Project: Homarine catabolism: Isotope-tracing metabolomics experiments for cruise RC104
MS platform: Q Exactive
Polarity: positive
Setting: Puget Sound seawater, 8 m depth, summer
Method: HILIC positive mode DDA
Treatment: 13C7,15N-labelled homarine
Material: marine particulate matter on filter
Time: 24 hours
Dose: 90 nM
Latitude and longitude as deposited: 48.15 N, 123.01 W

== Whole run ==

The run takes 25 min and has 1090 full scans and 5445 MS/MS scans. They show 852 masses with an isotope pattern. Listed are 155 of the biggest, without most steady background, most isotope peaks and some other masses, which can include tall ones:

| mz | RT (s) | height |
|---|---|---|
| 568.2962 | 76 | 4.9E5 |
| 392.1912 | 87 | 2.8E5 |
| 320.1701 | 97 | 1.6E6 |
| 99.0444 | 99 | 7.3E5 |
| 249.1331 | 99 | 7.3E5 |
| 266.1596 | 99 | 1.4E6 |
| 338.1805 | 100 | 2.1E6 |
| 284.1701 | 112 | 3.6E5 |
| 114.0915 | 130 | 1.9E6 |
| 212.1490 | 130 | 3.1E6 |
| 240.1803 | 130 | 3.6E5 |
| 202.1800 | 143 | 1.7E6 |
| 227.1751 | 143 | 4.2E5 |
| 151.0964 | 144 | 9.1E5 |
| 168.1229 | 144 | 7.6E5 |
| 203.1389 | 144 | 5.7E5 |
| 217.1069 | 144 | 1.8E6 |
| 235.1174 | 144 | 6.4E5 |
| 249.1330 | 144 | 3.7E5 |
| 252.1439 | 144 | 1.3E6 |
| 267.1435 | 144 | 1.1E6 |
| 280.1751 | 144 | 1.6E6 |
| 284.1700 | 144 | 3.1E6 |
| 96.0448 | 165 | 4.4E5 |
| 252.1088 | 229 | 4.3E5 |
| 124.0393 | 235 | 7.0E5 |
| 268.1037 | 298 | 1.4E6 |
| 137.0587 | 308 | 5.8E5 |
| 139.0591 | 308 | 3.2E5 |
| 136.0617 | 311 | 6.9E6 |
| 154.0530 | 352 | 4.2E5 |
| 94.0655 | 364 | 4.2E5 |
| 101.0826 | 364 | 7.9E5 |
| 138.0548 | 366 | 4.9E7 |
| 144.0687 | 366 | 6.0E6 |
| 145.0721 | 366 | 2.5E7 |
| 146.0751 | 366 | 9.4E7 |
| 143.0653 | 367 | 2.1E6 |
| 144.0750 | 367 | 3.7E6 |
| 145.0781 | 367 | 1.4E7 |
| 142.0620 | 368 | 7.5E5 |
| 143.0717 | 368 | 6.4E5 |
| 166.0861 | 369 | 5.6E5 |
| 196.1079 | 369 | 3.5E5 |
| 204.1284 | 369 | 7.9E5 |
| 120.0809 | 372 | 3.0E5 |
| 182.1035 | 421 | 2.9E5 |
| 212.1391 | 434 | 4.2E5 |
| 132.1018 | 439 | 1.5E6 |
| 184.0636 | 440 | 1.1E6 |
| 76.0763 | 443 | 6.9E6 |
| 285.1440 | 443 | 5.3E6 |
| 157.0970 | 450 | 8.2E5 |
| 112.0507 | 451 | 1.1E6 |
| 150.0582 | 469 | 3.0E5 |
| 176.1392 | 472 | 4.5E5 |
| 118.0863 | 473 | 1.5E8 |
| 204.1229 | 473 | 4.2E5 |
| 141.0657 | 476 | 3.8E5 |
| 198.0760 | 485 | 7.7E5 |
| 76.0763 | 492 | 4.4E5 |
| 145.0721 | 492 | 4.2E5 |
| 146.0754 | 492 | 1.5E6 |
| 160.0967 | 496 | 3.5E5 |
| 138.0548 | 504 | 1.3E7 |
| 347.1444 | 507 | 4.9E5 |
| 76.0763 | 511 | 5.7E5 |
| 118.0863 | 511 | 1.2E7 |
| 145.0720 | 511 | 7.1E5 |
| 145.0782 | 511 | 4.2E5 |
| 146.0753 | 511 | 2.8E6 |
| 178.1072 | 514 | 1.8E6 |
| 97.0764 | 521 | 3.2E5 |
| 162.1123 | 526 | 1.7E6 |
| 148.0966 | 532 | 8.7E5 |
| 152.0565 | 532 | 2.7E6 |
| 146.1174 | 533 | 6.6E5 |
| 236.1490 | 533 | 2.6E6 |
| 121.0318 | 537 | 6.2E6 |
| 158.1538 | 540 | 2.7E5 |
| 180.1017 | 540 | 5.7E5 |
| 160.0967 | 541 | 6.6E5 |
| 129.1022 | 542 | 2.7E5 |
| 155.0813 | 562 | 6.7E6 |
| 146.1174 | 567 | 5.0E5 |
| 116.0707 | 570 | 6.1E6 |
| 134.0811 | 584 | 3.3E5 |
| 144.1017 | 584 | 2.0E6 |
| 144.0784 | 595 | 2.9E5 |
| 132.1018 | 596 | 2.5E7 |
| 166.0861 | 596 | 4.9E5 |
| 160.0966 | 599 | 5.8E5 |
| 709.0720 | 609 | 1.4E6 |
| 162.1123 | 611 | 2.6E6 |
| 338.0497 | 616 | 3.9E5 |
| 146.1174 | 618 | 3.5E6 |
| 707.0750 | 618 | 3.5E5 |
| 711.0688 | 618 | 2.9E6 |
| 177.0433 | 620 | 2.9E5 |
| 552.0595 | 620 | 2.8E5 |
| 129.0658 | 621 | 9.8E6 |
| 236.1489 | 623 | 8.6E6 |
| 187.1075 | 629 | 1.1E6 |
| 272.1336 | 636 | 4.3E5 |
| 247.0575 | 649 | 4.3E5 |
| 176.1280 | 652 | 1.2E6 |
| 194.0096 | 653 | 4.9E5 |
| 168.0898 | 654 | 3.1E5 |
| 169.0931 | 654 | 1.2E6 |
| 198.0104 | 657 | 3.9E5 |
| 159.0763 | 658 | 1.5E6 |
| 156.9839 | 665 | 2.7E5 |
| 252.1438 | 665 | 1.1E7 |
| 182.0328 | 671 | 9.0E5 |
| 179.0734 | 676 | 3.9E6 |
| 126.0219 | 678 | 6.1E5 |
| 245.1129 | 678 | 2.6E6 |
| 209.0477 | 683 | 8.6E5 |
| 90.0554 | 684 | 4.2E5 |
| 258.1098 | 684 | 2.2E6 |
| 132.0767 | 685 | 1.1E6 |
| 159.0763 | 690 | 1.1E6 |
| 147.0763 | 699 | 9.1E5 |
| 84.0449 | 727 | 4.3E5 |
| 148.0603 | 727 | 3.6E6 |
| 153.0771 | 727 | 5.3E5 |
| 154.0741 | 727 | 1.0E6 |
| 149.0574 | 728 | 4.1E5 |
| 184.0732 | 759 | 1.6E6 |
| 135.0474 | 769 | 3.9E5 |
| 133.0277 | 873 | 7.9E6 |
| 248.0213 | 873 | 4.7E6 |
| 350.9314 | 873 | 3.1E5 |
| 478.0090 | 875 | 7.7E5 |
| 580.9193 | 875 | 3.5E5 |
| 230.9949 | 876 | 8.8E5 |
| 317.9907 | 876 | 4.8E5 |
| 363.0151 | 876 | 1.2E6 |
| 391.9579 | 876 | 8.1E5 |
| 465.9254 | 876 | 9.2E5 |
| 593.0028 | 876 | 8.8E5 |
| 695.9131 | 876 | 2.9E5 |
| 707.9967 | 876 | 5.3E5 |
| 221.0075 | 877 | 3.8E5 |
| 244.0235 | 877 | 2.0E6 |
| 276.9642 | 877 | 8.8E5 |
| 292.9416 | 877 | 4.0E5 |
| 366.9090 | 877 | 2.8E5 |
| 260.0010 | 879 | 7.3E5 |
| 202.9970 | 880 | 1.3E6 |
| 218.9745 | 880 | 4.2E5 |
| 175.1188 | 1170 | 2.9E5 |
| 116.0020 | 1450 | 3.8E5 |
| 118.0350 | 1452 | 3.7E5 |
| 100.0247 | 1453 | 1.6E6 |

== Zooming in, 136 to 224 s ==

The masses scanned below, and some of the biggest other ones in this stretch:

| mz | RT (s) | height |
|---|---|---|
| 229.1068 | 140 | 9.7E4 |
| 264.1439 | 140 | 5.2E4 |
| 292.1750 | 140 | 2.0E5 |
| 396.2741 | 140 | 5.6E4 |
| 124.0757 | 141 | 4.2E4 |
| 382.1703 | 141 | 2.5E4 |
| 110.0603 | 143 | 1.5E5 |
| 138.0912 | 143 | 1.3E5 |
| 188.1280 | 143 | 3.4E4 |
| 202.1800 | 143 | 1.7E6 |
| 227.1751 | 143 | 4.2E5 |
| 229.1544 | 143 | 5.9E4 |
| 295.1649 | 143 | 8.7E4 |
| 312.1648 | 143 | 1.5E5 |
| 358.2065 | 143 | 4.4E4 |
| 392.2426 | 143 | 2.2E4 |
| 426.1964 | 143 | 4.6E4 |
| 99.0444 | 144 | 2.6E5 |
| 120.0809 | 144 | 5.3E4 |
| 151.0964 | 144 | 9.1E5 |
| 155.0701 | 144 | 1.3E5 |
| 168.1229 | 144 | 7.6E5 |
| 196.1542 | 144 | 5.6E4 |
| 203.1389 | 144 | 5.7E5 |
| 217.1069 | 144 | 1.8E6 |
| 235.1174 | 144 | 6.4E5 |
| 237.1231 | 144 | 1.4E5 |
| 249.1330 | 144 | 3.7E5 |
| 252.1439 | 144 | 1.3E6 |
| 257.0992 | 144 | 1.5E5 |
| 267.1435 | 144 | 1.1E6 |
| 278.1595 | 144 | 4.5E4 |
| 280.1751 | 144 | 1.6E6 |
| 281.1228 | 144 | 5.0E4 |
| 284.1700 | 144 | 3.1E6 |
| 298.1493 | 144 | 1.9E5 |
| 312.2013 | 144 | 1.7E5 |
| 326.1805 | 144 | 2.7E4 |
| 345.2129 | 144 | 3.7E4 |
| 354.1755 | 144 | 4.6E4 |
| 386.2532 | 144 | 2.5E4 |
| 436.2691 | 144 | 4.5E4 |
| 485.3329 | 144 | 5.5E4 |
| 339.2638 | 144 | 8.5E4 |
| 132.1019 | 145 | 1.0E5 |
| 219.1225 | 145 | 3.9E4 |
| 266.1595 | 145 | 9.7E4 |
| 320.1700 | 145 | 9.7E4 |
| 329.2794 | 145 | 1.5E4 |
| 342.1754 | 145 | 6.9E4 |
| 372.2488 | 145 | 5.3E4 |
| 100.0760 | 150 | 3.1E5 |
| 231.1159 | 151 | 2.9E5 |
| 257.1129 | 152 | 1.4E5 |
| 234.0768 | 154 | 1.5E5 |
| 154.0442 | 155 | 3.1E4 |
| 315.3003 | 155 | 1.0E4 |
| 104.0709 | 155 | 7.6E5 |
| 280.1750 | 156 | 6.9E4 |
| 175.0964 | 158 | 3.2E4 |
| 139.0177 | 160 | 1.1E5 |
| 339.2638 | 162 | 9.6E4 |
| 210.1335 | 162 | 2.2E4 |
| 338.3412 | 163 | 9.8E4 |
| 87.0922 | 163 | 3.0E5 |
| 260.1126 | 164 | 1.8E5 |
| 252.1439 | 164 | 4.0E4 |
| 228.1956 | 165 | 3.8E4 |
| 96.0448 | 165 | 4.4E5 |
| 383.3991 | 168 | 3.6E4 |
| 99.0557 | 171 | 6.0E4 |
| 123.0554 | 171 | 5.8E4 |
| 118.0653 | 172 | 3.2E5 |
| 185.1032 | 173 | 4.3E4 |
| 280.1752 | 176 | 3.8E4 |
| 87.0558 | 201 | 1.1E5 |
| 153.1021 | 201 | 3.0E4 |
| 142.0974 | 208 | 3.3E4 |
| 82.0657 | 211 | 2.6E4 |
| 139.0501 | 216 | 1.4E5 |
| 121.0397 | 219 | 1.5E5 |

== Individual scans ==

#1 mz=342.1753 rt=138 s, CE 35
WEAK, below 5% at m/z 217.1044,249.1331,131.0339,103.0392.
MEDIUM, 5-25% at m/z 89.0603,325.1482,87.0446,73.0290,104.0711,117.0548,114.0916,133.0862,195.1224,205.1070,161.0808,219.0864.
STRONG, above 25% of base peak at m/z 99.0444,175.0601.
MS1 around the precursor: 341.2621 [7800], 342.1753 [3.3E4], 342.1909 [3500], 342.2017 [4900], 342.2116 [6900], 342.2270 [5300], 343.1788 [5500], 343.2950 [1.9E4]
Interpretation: Ion C13H28NO9+, likely [M+NH4]+ of C13H24O9; structure open. (p = 0.84).
Annotated peaks:
- 73.0290 = C3H5O2+
- 87.0446 = C4H7O2+
- 89.0603 = C4H9O2+
- 99.0444 = C5H7O2+
- 117.0548 = C5H9O3+
- 131.0339 = C5H7O4+
- 133.0862 = C6H13O3+
- 161.0808 = C7H13O4+ loss of C6H15NO5
- 175.0601 = C7H11O5+
- 195.1224 = C8H19O5+ loss of C5H9NO4
- 205.1070 = C9H17O5+ loss of C4H11NO4
- 249.1331 = C11H21O6+ loss of C2H7NO3

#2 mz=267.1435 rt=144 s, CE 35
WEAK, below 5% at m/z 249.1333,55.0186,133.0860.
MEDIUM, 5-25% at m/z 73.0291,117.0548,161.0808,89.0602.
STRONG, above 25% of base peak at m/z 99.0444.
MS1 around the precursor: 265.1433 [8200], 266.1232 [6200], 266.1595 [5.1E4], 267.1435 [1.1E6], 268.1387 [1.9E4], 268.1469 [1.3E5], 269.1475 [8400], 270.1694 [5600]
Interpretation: The ion is C11H23O7+. (p = 1.00).
Annotated peaks:
- 55.0186 = C3H3O+
- 73.0291 = C3H5O2+ loss of C8H18O5
- 89.0602 = C4H9O2+ loss of C7H14O5
- 99.0444 = C5H7O2+
- 117.0548 = C5H9O3+ loss of C6H14O4
- 161.0808 = C7H13O4+ loss of C4H10O3
- 249.1333 = C11H21O6+ loss of H2O

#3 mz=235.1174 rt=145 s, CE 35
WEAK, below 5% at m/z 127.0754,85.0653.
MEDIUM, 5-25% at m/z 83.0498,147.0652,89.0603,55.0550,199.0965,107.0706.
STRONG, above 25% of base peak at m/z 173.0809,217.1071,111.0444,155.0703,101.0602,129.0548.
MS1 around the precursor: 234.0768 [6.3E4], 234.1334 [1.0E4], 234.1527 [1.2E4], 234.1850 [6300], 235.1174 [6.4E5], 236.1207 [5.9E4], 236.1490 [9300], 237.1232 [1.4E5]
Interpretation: The ion is C10H19O6+. (p = 1.00). Class: Hydroxy acids and derivatives.
Annotated peaks:
- 55.0550 = C4H7+ loss of C6H12O6
- 83.0498 = C5H7O+ loss of C5H12O5
- 89.0603 = C4H9O2+ loss of C6H10O4
- 101.0602 = C5H9O2+ loss of C5H10O4
- 107.0706 = C4H11O3+ loss of C6H8O3
- 111.0444 = C6H7O2+
- 129.0548 = C6H9O3+ loss of C4H10O3
- 147.0652 = C6H11O4+ loss of C4H8O2
- 155.0703 = C8H11O3+
- 173.0809 = C8H13O4+ loss of C2H6O2
- 199.0965 = C10H15O4+ loss of 2 H2O
- 217.1071 = C10H17O5+ loss of H2O

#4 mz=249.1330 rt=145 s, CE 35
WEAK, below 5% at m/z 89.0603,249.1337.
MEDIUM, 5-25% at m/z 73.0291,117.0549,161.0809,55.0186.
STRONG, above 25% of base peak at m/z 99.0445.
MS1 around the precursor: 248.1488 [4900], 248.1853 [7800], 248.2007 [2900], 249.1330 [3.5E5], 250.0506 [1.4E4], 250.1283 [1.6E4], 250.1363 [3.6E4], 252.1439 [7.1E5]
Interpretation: Appears at about the same time as scan 2, and together they fit one molecule, C11H22O7, as [M+H]+ there and [M+H-H2O]+ here. The ion is then C11H21O6+.
Annotated peaks:
- 55.0186 = C3H3O+ loss of C8H18O5
- 73.0291 = C3H5O2+ loss of C8H16O4
- 89.0603 = C4H9O2+ loss of C7H12O4
- 99.0445 = C5H7O2+ loss of C6H14O4
- 117.0549 = C5H9O3+ loss of C6H12O3
- 161.0809 = C7H13O4+ loss of C4H8O2
- 249.1337 = C11H21O6+ precursor

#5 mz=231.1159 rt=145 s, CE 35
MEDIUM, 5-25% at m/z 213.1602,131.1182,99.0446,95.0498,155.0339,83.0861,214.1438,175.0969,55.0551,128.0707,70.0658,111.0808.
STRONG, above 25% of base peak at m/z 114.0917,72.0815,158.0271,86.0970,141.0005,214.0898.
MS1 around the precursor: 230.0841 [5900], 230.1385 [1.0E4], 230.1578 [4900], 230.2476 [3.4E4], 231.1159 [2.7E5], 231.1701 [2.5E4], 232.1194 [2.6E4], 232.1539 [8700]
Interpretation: Losses from the precursor: NH3 to 214.0898. Small ions: 131.1182 C6H15N2O+, 128.0707 C6H10NO2+, 114.0917 C6H12NO+, 111.0808 C7H11O+, 99.0446 C5H7O2+, 95.0498 C6H7O+, 86.0970 C5H12N+, 83.0861 C6H11+, 70.0658 C4H8N+. No formula scored well. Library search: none.

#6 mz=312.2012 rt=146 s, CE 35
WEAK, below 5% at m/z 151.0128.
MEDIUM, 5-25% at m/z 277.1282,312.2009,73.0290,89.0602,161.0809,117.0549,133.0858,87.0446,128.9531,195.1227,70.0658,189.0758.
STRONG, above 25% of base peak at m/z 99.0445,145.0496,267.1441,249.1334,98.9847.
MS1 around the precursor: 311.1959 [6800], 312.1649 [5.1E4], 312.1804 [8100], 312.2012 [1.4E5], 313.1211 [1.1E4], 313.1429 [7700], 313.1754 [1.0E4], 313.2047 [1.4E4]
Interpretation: Ion C13H30NO7+, likely [M+NH4]+ of C13H26O7; structure open. (p = 0.86). Class: Carboxylic acids and derivatives.
Chance of each structure for C13H26O7 [M+NH4]+:
- CCOC(=O)CCOCCOCCOCCOCCO: 0.35
- CCOCCOCCOCCOCCOCCC(=O)O: 0.24
- not listed: 0.41
Annotated peaks:
- 73.0290 = C3H5O2+
- 87.0446 = C4H7O2+
- 89.0602 = C4H9O2+
- 99.0445 = C5H7O2+
- 117.0549 = C5H9O3+
- 133.0858 = C6H13O3+ loss of C7H17NO4
- 145.0496 = C6H9O4+
- 161.0809 = C7H13O4+
- 195.1227 = C8H19O5+ loss of C5H11NO2
- 249.1334 = C11H21O6+
- 267.1441 = C11H23O7+ loss of C2H7N
- 312.2009 = C13H30NO7+ precursor

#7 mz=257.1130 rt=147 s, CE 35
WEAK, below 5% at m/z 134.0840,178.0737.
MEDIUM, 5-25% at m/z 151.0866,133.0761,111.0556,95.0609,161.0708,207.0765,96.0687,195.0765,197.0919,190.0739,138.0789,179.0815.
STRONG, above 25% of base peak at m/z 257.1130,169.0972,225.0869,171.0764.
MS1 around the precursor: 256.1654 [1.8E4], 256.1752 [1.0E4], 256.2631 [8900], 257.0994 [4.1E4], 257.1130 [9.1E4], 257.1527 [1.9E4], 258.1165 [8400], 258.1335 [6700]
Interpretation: The ion is C11H17N2O5+. (p = 0.93).
Annotated peaks:
- 95.0609 = C5H7N2+ loss of C6H10O5
- 111.0556 = C5H7N2O+ loss of C6H10O4
- 133.0761 = C8H9N2+ loss of C3H8O5
- 151.0866 = C8H11N2O+ loss of C3H6O4
- 161.0708 = C9H9N2O+
- 169.0972 = C8H13N2O2+ loss of C3H4O3
- 171.0764 = C7H11N2O3+ loss of C4H6O2
- 179.0815 = C9H11N2O2+ loss of C2H6O3
- 195.0765 = C9H11N2O3+ loss of C2H6O2
- 197.0919 = C9H13N2O3+ loss of C2H4O2
- 207.0765 = C10H11N2O3+
- 225.0869 = C10H13N2O4+ loss of CH4O
- 257.1130 = C11H17N2O5+ precursor

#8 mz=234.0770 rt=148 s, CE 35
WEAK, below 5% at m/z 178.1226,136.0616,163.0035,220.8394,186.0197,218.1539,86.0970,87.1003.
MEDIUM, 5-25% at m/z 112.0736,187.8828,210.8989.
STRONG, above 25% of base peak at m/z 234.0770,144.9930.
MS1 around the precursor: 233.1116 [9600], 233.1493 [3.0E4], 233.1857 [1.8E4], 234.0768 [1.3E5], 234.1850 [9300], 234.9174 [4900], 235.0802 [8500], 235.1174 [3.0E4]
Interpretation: [M+Na]+ of C7H17NO4S; best candidate, uncertain: C[N+](C)(CCO)CCCS(=O)(=O)[O-]. (p = 0.54). Class: Organic sulfonic acids and derivatives.
Chance of each structure for C7H17NO4S [M+Na]+:
- C[N+](C)(CCO)CCCS(=O)(=O)[O-]: 0.54
- not listed: 0.46
Annotated peaks:
- 112.0736 = C4H11NNaO+ loss of C3H6O3S
- 136.0616 = C4H10NO4+ loss of C3H7NaS
- 144.9930 = C3H6NaO3S+ loss of C4H11NO
- 163.0035 = C3H8NaO4S+ loss of C4H9N
- 234.0770 = C7H17NNaO4S+ precursor

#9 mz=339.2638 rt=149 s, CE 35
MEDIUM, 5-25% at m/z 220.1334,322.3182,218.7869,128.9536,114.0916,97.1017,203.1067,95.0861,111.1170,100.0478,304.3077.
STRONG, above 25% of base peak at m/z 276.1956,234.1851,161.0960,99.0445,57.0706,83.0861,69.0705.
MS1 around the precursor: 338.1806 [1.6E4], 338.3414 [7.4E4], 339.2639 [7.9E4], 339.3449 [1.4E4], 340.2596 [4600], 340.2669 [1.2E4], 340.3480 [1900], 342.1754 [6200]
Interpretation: Small ions: 161.0960 C11H13O+, 114.0916 C6H12NO+, 111.1170 C8H15+, 99.0445 C5H7O2+, 97.1017 C7H13+, 95.0861 C7H11+, 83.0861 C6H11+, 69.0705 C5H9+. No formula scored well. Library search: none.

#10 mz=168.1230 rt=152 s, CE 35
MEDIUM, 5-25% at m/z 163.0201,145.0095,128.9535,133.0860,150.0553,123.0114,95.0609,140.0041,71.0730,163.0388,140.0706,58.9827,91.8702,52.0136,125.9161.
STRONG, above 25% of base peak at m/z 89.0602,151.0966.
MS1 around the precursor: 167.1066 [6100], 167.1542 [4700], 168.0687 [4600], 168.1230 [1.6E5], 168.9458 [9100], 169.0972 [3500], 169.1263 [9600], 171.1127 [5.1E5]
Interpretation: Likely Triethylene glycol, OCCOCCOCCO (C6H14O4, [M+NH4]+). (p = 0.73). Class: Organooxygen compounds.
Chance of each structure for C6H14O4 [M+NH4]+:
- Triethylene glycol, OCCOCCOCCO: 0.73
- not listed: 0.27
Annotated peaks:
- 89.0602 = C4H9O2+ (*CCOCCO)
- 133.0860 = C6H13O3+ loss of H2O + NH3
- 151.0966 = C6H15O4+ loss of NH3

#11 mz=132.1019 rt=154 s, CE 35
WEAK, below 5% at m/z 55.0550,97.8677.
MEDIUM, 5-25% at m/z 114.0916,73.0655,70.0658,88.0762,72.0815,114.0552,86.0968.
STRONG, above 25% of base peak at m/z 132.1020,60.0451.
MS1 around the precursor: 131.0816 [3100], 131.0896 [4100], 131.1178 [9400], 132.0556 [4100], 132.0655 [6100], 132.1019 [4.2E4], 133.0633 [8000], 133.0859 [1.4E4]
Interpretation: Ion C6H14NO2+, likely [M+H]+ of C6H13NO2; structure open. (p = 0.90).
Annotated peaks:
- 55.0550 = C4H7+ loss of C2H7NO2
- 60.0451 = C2H6NO+ loss of C4H8O
- 70.0658 = C4H8N+ loss of C2H6O2
- 72.0815 = C4H10N+ loss of C2H4O2
- 73.0655 = C4H9O+ loss of C2H5NO
- 86.0968 = C5H12N+ loss of CH2O2
- 88.0762 = C4H10NO+ loss of C2H4O
- 114.0916 = C6H12NO+ loss of H2O
- 132.1020 = C6H14NO2+ precursor

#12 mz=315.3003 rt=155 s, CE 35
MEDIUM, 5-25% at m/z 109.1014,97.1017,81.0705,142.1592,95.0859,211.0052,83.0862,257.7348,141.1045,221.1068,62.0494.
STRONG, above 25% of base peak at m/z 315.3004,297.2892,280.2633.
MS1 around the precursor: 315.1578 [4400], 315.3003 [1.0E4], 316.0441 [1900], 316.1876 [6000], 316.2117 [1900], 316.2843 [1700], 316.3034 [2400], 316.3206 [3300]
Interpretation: The ion is C18H39N2O2+. (p = 0.93).
Annotated peaks:
- 81.0705 = C6H9+
- 83.0862 = C6H11+
- 95.0859 = C7H11+
- 97.1017 = C7H13+
- 109.1014 = C8H13+
- 142.1592 = C9H20N+ loss of C9H19NO2
- 280.2633 = C18H34NO+ loss of H2O + NH3
- 315.3004 = C18H39N2O2+ precursor

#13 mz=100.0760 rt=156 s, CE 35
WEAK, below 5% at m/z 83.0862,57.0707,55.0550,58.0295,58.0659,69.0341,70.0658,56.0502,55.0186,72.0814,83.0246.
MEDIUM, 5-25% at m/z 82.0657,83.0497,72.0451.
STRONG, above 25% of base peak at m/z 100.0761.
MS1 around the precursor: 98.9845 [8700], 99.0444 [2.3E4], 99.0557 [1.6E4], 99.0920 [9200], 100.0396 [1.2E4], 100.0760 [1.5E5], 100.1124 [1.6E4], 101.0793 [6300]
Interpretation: Ion C5H10NO+, likely [M+H]+ of C5H9NO; structure open. (p = 0.86).
Chance of each structure for C5H9NO [M+H]+:
- Butyl isocyanate, CCCCN=C=O: 0.16
- 4-ethylazetidin-2-one, CCC1CC(=O)N1: 0.07
- not listed: 0.77
Annotated peaks:
- 55.0186 = C3H3O+ loss of C2H7N
- 55.0550 = C4H7+ loss of CH3NO
- 56.0502 = C3H6N+ loss of C2H4O
- 57.0707 = C4H9+ loss of HNCO
- 58.0295 = C2H4NO+ loss of C3H6
- 58.0659 = C3H8N+ loss of C2H2O
- 69.0341 = C4H5O+ loss of CH5N
- 70.0658 = C4H8N+ loss of CH2O
- 72.0451 = C3H6NO+ loss of C2H4
- 72.0814 = C4H10N+ loss of CO
- 82.0657 = C5H8N+ loss of H2O
- 83.0497 = C5H7O+ loss of NH3
- 100.0761 = C5H10NO+ precursor

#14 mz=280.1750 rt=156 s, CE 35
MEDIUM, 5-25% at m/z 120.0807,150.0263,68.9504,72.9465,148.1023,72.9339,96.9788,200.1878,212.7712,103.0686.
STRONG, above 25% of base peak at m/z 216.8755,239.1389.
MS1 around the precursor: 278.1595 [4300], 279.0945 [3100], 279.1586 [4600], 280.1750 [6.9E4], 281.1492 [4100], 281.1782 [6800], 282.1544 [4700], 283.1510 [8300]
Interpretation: Tentative composition C12H26NO6+. This scan alone may not settle the call. Some main peaks are unassigned, so the spectrum may be mixed.

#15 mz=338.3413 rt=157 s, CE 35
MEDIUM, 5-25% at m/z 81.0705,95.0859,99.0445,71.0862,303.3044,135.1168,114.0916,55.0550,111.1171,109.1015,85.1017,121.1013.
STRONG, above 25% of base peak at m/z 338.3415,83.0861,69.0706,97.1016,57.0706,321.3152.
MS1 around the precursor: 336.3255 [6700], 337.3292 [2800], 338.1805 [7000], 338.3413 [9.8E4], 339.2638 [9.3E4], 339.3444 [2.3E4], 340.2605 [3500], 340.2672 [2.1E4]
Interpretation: Probably FA 22:1 amide, C22H43NO, as [M+H]+. (p = 0.85).
Annotated peaks:
- 55.0550 = C4H7+
- 57.0706 = C4H9+
- 69.0706 = C5H9+
- 71.0862 = C5H11+
- 81.0705 = C6H9+
- 83.0861 = C6H11+
- 85.1017 = C6H13+
- 95.0859 = C7H11+
- 97.1016 = C7H13+
- 109.1015 = C8H13+
- 111.1171 = C8H15+
- 114.0916 = C6H12NO+
- 121.1013 = C9H13+
- 135.1168 = C10H15+
- 303.3044 = C22H39+ loss of H2O + NH3
- 321.3152 = C22H41O+ loss of NH3
- 338.3415 = C22H44NO+ precursor

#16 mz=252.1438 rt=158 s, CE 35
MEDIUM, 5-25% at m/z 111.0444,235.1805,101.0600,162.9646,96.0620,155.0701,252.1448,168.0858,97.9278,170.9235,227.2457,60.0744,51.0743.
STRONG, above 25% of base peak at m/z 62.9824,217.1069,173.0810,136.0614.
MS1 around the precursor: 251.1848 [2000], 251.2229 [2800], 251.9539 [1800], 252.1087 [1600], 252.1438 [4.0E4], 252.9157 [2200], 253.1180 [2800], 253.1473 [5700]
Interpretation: The ion is C10H22NO6+. (p = 1.00). Class: Fatty Acyls.
Annotated peaks:
- 101.0600 = C5H9O2+ loss of C5H13NO4
- 111.0444 = C6H7O2+
- 155.0701 = C8H11O3+
- 173.0810 = C8H13O4+
- 217.1069 = C10H17O5+ loss of H2O + NH3
- 252.1448 = C10H22NO6+ precursor

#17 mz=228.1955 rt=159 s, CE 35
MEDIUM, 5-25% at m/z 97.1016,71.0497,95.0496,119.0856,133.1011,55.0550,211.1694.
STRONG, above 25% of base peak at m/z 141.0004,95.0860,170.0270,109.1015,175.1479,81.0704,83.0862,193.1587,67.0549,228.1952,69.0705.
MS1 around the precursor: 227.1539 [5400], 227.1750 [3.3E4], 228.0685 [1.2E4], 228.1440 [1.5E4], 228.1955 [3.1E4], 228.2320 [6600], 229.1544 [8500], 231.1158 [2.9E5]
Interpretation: Ion C13H26NO2+, likely [M+H]+ of C13H25NO2; structure open. (p = 0.73) The spectrum may be mixed.
Chance of each structure for C13H25NO2 [M+H]+:
- 13-aminotridec-8-enoic acid, NCCCCC=CCCCCCCC(=O)O: 0.33
- not listed: 0.67
Annotated peaks:
- 55.0550 = C4H7+ loss of C9H19NO2
- 67.0549 = C5H7+ loss of C8H19NO2
- 69.0705 = C5H9+ loss of C8H17NO2
- 71.0497 = C4H7O+ loss of C9H19NO
- 81.0704 = C6H9+ loss of C7H17NO2
- 83.0862 = C6H11+ loss of C7H15NO2
- 95.0496 = C6H7O+
- 95.0860 = C7H11+ loss of C6H15NO2
- 97.1016 = C7H13+ loss of C6H13NO2
- 109.1015 = C8H13+ loss of C5H13NO2
- 119.0856 = C9H11+
- 133.1011 = C10H13+
- 175.1479 = C13H19+ loss of 2 H2O + NH3
- 193.1587 = C13H21O+ loss of H2O + NH3
- 211.1694 = C13H23O2+ loss of NH3
- 228.1952 = C13H26NO2+ precursor

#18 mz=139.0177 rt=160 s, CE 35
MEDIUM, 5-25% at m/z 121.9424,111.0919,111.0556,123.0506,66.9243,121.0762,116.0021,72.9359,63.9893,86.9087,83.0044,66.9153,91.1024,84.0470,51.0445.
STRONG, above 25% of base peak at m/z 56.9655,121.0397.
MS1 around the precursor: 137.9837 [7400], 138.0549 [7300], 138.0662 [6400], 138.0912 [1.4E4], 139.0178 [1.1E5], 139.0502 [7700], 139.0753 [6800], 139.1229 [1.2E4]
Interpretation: Reads as calcium adduct ion (CaC4H7N2O+). This scan alone may not settle the call. (p = 0.90)

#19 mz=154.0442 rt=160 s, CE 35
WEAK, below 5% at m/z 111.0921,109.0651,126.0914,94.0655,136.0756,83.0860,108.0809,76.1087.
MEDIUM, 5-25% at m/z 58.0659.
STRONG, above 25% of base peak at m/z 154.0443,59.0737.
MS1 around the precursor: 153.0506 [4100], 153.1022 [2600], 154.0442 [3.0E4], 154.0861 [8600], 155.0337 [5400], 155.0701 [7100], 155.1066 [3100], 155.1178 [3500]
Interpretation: Small ions: 109.0651 C7H9O+, 94.0655 C6H8N+. No formula scored well. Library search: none.

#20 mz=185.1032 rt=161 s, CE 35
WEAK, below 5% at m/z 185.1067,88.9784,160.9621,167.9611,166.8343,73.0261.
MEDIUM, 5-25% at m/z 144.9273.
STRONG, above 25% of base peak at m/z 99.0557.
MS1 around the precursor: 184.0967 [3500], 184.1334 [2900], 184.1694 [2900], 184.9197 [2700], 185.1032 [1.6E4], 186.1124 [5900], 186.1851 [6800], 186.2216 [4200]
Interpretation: Tentative composition C7H13N4O2+. (p = 0.73).
Chance of each structure for C7H12N4O2 [M+H]+:
- 1-[(2-oxoimidazolidin-1-yl)methyl]imidazolidin-2-one, O=C1NCCN1CN1CCNC1=O: 0.13
- not listed: 0.87
Annotated peaks:
- 99.0557 = C4H7N2O+ loss of C3H6N2O

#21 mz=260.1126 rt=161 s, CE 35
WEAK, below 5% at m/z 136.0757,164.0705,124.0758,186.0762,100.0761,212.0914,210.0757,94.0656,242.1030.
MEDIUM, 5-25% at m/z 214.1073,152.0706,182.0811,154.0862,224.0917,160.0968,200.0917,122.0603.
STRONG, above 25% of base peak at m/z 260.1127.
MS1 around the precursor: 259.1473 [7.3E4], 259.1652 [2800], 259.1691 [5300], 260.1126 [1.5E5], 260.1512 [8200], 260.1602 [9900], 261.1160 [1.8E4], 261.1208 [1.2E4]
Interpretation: Ion C11H18NO6+, likely [M+H]+ of C11H17NO6; structure open. (p = 0.97). Class: Carboxylic acids and derivatives.
Annotated peaks:
- 94.0656 = C6H8N+ loss of C5H10O6
- 100.0761 = C5H10NO+ loss of C6H8O5
- 122.0603 = C7H8NO+ loss of C4H10O5
- 124.0758 = C7H10NO+ loss of C4H8O5
- 136.0757 = C8H10NO+ loss of C3H8O5
- 152.0706 = C8H10NO2+ loss of C3H8O4
- 154.0862 = C8H12NO2+ loss of C3H6O4
- 160.0968 = C7H14NO3+ loss of C4H4O3
- 164.0705 = C9H10NO2+
- 182.0811 = C9H12NO3+ loss of C2H6O3
- 186.0762 = C8H12NO4+ loss of C3H6O2
- 200.0917 = C9H14NO4+ loss of C2H4O2
- 210.0757 = C10H12NO4+
- 212.0914 = C10H14NO4+ loss of CH4O2
- 214.1073 = C10H16NO4+ loss of CH2O2
- 224.0917 = C11H14NO4+ loss of 2 H2O
- 242.1030 = C11H16NO5+ loss of H2O
- 260.1127 = C11H18NO6+ precursor

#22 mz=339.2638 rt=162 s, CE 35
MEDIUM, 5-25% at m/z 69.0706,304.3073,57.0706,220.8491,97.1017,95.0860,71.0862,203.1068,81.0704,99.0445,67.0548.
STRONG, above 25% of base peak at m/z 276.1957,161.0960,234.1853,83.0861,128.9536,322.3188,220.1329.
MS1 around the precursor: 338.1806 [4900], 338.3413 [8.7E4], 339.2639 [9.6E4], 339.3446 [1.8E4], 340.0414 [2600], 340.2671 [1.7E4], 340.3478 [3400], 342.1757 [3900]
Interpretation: Small ions: 99.0445 C5H7O2+, 97.1017 C7H13+, 95.0860 C7H11+, 83.0861 C6H11+, 81.0704 C6H9+, 71.0862 C5H11+, 67.0548 C5H7+. Ranked ion formulas (unconfirmed): C19H35N2O3+, score 0.47. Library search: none.

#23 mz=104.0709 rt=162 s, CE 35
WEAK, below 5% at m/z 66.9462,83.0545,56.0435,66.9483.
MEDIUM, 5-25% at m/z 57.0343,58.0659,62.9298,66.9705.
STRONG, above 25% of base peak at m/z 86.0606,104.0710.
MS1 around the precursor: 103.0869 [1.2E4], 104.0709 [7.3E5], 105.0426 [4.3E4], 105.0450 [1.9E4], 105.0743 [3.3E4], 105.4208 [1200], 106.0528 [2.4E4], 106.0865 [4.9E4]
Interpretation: Likely 3-aminoisobutanoic acid, CC(CN)C(=O)O (C4H9NO2, [M+H]+). (p = 0.79).
Chance of each structure for C4H9NO2 [M+H]+:
- 3-aminoisobutanoic acid, CC(CN)C(=O)O: 0.79
- not listed: 0.21
Annotated peaks:
- 57.0343 = C3H5O+ loss of CH5NO
- 58.0659 = C3H8N+ loss of CH2O2
- 86.0606 = C4H8NO+ loss of H2O
- 104.0710 = C4H10NO2+ precursor

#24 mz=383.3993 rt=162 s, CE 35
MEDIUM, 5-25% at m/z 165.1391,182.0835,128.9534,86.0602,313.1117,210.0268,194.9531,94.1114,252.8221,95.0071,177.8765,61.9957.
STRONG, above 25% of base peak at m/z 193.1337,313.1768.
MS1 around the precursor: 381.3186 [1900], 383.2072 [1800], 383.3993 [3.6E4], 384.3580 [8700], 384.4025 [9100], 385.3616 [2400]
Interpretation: Small ions: 165.1391 C10H17N2+, 86.0602 C4H8NO+. No formula scored well. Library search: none.

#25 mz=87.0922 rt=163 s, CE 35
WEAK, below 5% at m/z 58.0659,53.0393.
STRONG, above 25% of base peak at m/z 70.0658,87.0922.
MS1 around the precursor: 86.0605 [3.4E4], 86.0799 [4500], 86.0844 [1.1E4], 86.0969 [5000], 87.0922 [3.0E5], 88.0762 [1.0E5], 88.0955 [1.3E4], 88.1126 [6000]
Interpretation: Ion C4H11N2+, likely [M+H]+ of C4H10N2; structure open. (p = 0.85).
Chance of each structure for C4H10N2 [M+H]+:
- 2-methylprop-1-ene-1,1-diamine, CC(C)=C(N)N: 0.11
- 1-imino-2-methylpropan-2-amine, CC(C)(N)C=N: 0.04
- but-3-ene-1,1-diamine, C=CCC(N)N: 0.04
- 2-(methylideneamino)propan-2-amine, C=NC(C)(C)N: 0.04
- pyrrolidin-3-amine, NC1CCNC1: 0.03
- not listed: 0.74
Annotated peaks:
- 70.0658 = C4H8N+ loss of NH3
- 87.0922 = C4H11N2+ precursor

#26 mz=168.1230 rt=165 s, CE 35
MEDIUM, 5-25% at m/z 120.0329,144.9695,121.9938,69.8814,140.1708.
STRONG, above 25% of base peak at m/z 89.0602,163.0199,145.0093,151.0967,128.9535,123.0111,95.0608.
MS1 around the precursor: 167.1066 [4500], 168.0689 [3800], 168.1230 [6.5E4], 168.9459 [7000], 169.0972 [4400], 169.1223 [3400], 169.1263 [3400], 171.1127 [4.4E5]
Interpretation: Likely Triethylene glycol, OCCOCCOCCO (C6H14O4, [M+NH4]+).

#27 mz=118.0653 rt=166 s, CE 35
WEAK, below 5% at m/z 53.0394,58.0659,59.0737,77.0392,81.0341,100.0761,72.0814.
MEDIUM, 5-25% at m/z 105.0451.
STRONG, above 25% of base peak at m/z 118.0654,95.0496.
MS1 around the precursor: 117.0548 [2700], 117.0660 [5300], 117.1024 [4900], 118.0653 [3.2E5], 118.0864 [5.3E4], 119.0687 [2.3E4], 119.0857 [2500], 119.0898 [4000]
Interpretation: Tentative composition C8H8N+.

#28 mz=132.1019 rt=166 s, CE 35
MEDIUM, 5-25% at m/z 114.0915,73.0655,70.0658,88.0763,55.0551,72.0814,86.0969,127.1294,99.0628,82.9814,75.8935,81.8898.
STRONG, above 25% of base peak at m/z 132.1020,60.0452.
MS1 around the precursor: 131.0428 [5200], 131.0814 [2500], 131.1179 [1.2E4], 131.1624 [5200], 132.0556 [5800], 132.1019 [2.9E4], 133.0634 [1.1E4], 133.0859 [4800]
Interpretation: Ion C6H14NO2+, likely [M+H]+ of C6H13NO2; structure open. (p = 0.87).
Annotated peaks:
- 55.0551 = C4H7+ loss of C2H7NO2
- 60.0452 = C2H6NO+ loss of C4H8O
- 70.0658 = C4H8N+ loss of C2H6O2
- 72.0814 = C4H10N+ loss of C2H4O2
- 73.0655 = C4H9O+ loss of C2H5NO
- 86.0969 = C5H12N+ loss of CH2O2
- 88.0763 = C4H10NO+ loss of C2H4O
- 114.0915 = C6H12NO+ loss of H2O
- 132.1020 = C6H14NO2+ precursor

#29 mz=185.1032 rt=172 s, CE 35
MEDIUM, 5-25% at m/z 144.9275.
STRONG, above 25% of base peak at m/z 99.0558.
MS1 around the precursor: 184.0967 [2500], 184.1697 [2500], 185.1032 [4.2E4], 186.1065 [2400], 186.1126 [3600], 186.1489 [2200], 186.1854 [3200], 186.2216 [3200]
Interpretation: Tentative composition C7H13N4O2+. (p = 0.74).
Annotated peaks:
- 99.0558 = C4H7N2O+ loss of C3H6N2O

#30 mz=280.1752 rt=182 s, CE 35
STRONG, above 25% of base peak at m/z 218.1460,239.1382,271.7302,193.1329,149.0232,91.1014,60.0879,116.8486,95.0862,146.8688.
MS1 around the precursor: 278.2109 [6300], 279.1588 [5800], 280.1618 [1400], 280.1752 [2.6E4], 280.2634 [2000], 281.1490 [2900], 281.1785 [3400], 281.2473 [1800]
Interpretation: Tentative composition C12H26NO6+. This scan alone may not settle the call. Some main peaks are unassigned, so the spectrum may be mixed.

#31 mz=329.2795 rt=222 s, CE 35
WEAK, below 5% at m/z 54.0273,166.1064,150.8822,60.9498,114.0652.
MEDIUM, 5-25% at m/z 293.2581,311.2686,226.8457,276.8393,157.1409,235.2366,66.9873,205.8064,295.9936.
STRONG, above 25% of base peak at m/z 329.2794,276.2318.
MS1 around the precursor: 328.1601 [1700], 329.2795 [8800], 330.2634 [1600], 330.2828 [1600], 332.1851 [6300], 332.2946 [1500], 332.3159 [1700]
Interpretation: Tentative composition C18H37N2O3+.

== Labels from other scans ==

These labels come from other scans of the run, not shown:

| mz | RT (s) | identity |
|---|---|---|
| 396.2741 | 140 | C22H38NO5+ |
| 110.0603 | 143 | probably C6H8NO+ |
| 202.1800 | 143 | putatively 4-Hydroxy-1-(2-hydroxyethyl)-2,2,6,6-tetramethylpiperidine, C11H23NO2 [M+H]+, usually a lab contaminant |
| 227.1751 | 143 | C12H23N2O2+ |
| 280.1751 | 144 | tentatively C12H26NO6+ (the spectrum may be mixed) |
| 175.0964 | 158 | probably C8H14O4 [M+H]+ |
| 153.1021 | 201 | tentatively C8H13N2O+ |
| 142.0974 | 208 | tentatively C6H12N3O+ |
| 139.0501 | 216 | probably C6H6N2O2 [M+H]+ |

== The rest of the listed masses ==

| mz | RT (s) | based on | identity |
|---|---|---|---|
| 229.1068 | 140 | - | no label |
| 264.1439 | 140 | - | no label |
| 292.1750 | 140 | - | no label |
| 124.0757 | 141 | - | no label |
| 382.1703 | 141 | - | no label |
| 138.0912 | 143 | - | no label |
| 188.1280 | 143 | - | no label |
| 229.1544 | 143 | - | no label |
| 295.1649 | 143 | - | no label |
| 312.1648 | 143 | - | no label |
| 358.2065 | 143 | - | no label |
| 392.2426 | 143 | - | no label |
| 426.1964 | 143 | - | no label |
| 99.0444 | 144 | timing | probably an in-source fragment of the molecule that gives 267.1435 (C11H22O7) |
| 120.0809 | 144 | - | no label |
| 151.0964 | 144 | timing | probably [M+H]+ of the molecule that gives 168.1229 (likely Triethylene glycol), usually a lab contaminant |
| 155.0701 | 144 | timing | probably an in-source fragment of the molecule that gives 235.1174 (C10H18O6) |
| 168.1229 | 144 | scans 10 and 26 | likely Triethylene glycol, C6H14O4 [M+NH4]+, usually a lab contaminant |
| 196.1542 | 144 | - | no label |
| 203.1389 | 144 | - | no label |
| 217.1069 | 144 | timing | probably [M+H-H2O]+ of the molecule that gives 235.1174 (C10H18O6) |
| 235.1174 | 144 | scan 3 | C10H19O6+, which with 257.0992, 252.1439, 217.1069 and 155.0701 fits [M+H]+ of C10H18O6 |
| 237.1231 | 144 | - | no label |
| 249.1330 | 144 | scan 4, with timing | probably [M+H-H2O]+ of the molecule that gives 267.1435 (C11H22O7) |
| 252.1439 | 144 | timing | probably [M+NH4]+ of the molecule that gives 235.1174 (C10H18O6) |
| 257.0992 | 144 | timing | probably [M+Na]+ of the molecule that gives 235.1174 (C10H18O6) |
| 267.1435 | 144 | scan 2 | C11H23O7+, which with 284.1700, 249.1330 and 99.0444 fits [M+H]+ of C11H22O7 |
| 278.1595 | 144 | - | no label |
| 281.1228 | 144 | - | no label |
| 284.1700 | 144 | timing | probably [M+NH4]+ of the molecule that gives 267.1435 (C11H22O7) |
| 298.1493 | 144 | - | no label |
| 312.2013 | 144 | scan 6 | probably C13H26O7 [M+NH4]+ |
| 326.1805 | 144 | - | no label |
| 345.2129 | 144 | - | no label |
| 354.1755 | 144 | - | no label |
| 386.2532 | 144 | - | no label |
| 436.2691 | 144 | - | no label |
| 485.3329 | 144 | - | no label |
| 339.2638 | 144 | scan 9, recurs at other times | no label (perhaps background, or a peak's tail) |
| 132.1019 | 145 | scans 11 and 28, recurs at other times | probably C6H13NO2 [M+H]+ (perhaps background, or a peak's tail) |
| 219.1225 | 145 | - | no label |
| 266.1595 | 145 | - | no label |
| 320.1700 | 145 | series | probably an ethoxylated polymer, in a series with steps of C2H4O |
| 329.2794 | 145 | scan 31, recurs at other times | tentatively C18H37N2O3+ (perhaps background, or a peak's tail) |
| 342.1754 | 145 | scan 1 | probably C13H24O9 [M+NH4]+ |
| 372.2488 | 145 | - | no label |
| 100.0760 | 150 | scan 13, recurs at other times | probably C5H9NO [M+H]+ (perhaps background, or a peak's tail) |
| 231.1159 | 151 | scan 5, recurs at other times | no label (perhaps background, or a peak's tail) |
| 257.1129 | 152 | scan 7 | C11H17N2O5+ |
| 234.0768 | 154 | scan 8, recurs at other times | tentatively C[N+](C)(CCO)CCCS(=O)(=O)[O-], C7H17NO4S [M+Na]+, usually a lab contaminant (perhaps background, or a peak's tail) |
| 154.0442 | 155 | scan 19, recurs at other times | no label (perhaps background, or a peak's tail) |
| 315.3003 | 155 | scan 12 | C18H39N2O2+ |
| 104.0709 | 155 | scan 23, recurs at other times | likely 3-aminoisobutanoic acid, C4H9NO2 [M+H]+ (perhaps background, or a peak's tail) |
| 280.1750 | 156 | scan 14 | tentatively C12H26NO6+ (the spectrum may be mixed) |
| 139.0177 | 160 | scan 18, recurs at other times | probably a calcium adduct ion (perhaps background, or a peak's tail) |
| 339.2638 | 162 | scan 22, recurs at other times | no label (perhaps background, or a peak's tail) |
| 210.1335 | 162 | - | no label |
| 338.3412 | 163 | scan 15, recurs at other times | likely FA 22:1 amide, C22H43NO [M+H]+, usually a lab contaminant (perhaps background, or a peak's tail) |
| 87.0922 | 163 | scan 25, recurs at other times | probably C4H10N2 [M+H]+ (perhaps background, or a peak's tail) |
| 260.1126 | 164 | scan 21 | probably C11H17NO6 [M+H]+ |
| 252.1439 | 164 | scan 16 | C10H22NO6+ |
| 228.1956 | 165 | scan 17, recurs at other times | probably C13H25NO2 [M+H]+ (the spectrum may be mixed) (perhaps background, or a peak's tail) |
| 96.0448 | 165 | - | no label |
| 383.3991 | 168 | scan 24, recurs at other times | no label (perhaps background, or a peak's tail) |
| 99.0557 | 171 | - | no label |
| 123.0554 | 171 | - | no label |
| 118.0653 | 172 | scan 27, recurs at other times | tentatively C8H8N+ (perhaps background, or a peak's tail) |
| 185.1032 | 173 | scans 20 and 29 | tentatively C7H13N4O2+ |
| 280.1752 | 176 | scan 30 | tentatively C12H26NO6+ (the spectrum may be mixed) |
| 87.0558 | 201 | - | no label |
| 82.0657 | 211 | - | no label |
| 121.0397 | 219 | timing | probably [M+H-H2O]+ of the molecule that gives 139.0501 (C6H6N2O2) |

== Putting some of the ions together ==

- At 144 s, 2 masses probably come from one molecule, likely Triethylene glycol (C6H14O4), usually a lab contaminant: 168.1229 [M+NH4]+ and 151.0964 [M+H]+.
- At 144 s, 4 masses probably come from one molecule, C11H22O7: 267.1435 [M+H]+, 284.1700 [M+NH4]+, 249.1330 [M+H-H2O]+ and 99.0444 fragment.
- At 144 s, 5 masses probably come from one molecule, C10H18O6: 235.1174 [M+H]+, 257.0992 [M+Na]+, 252.1439 [M+NH4]+, 217.1069 [M+H-H2O]+ and 155.0701 fragment.
- At 216 s, 2 masses probably come from one molecule, C6H6N2O2: 139.0501 [M+H]+ and 121.0397 [M+H-H2O]+.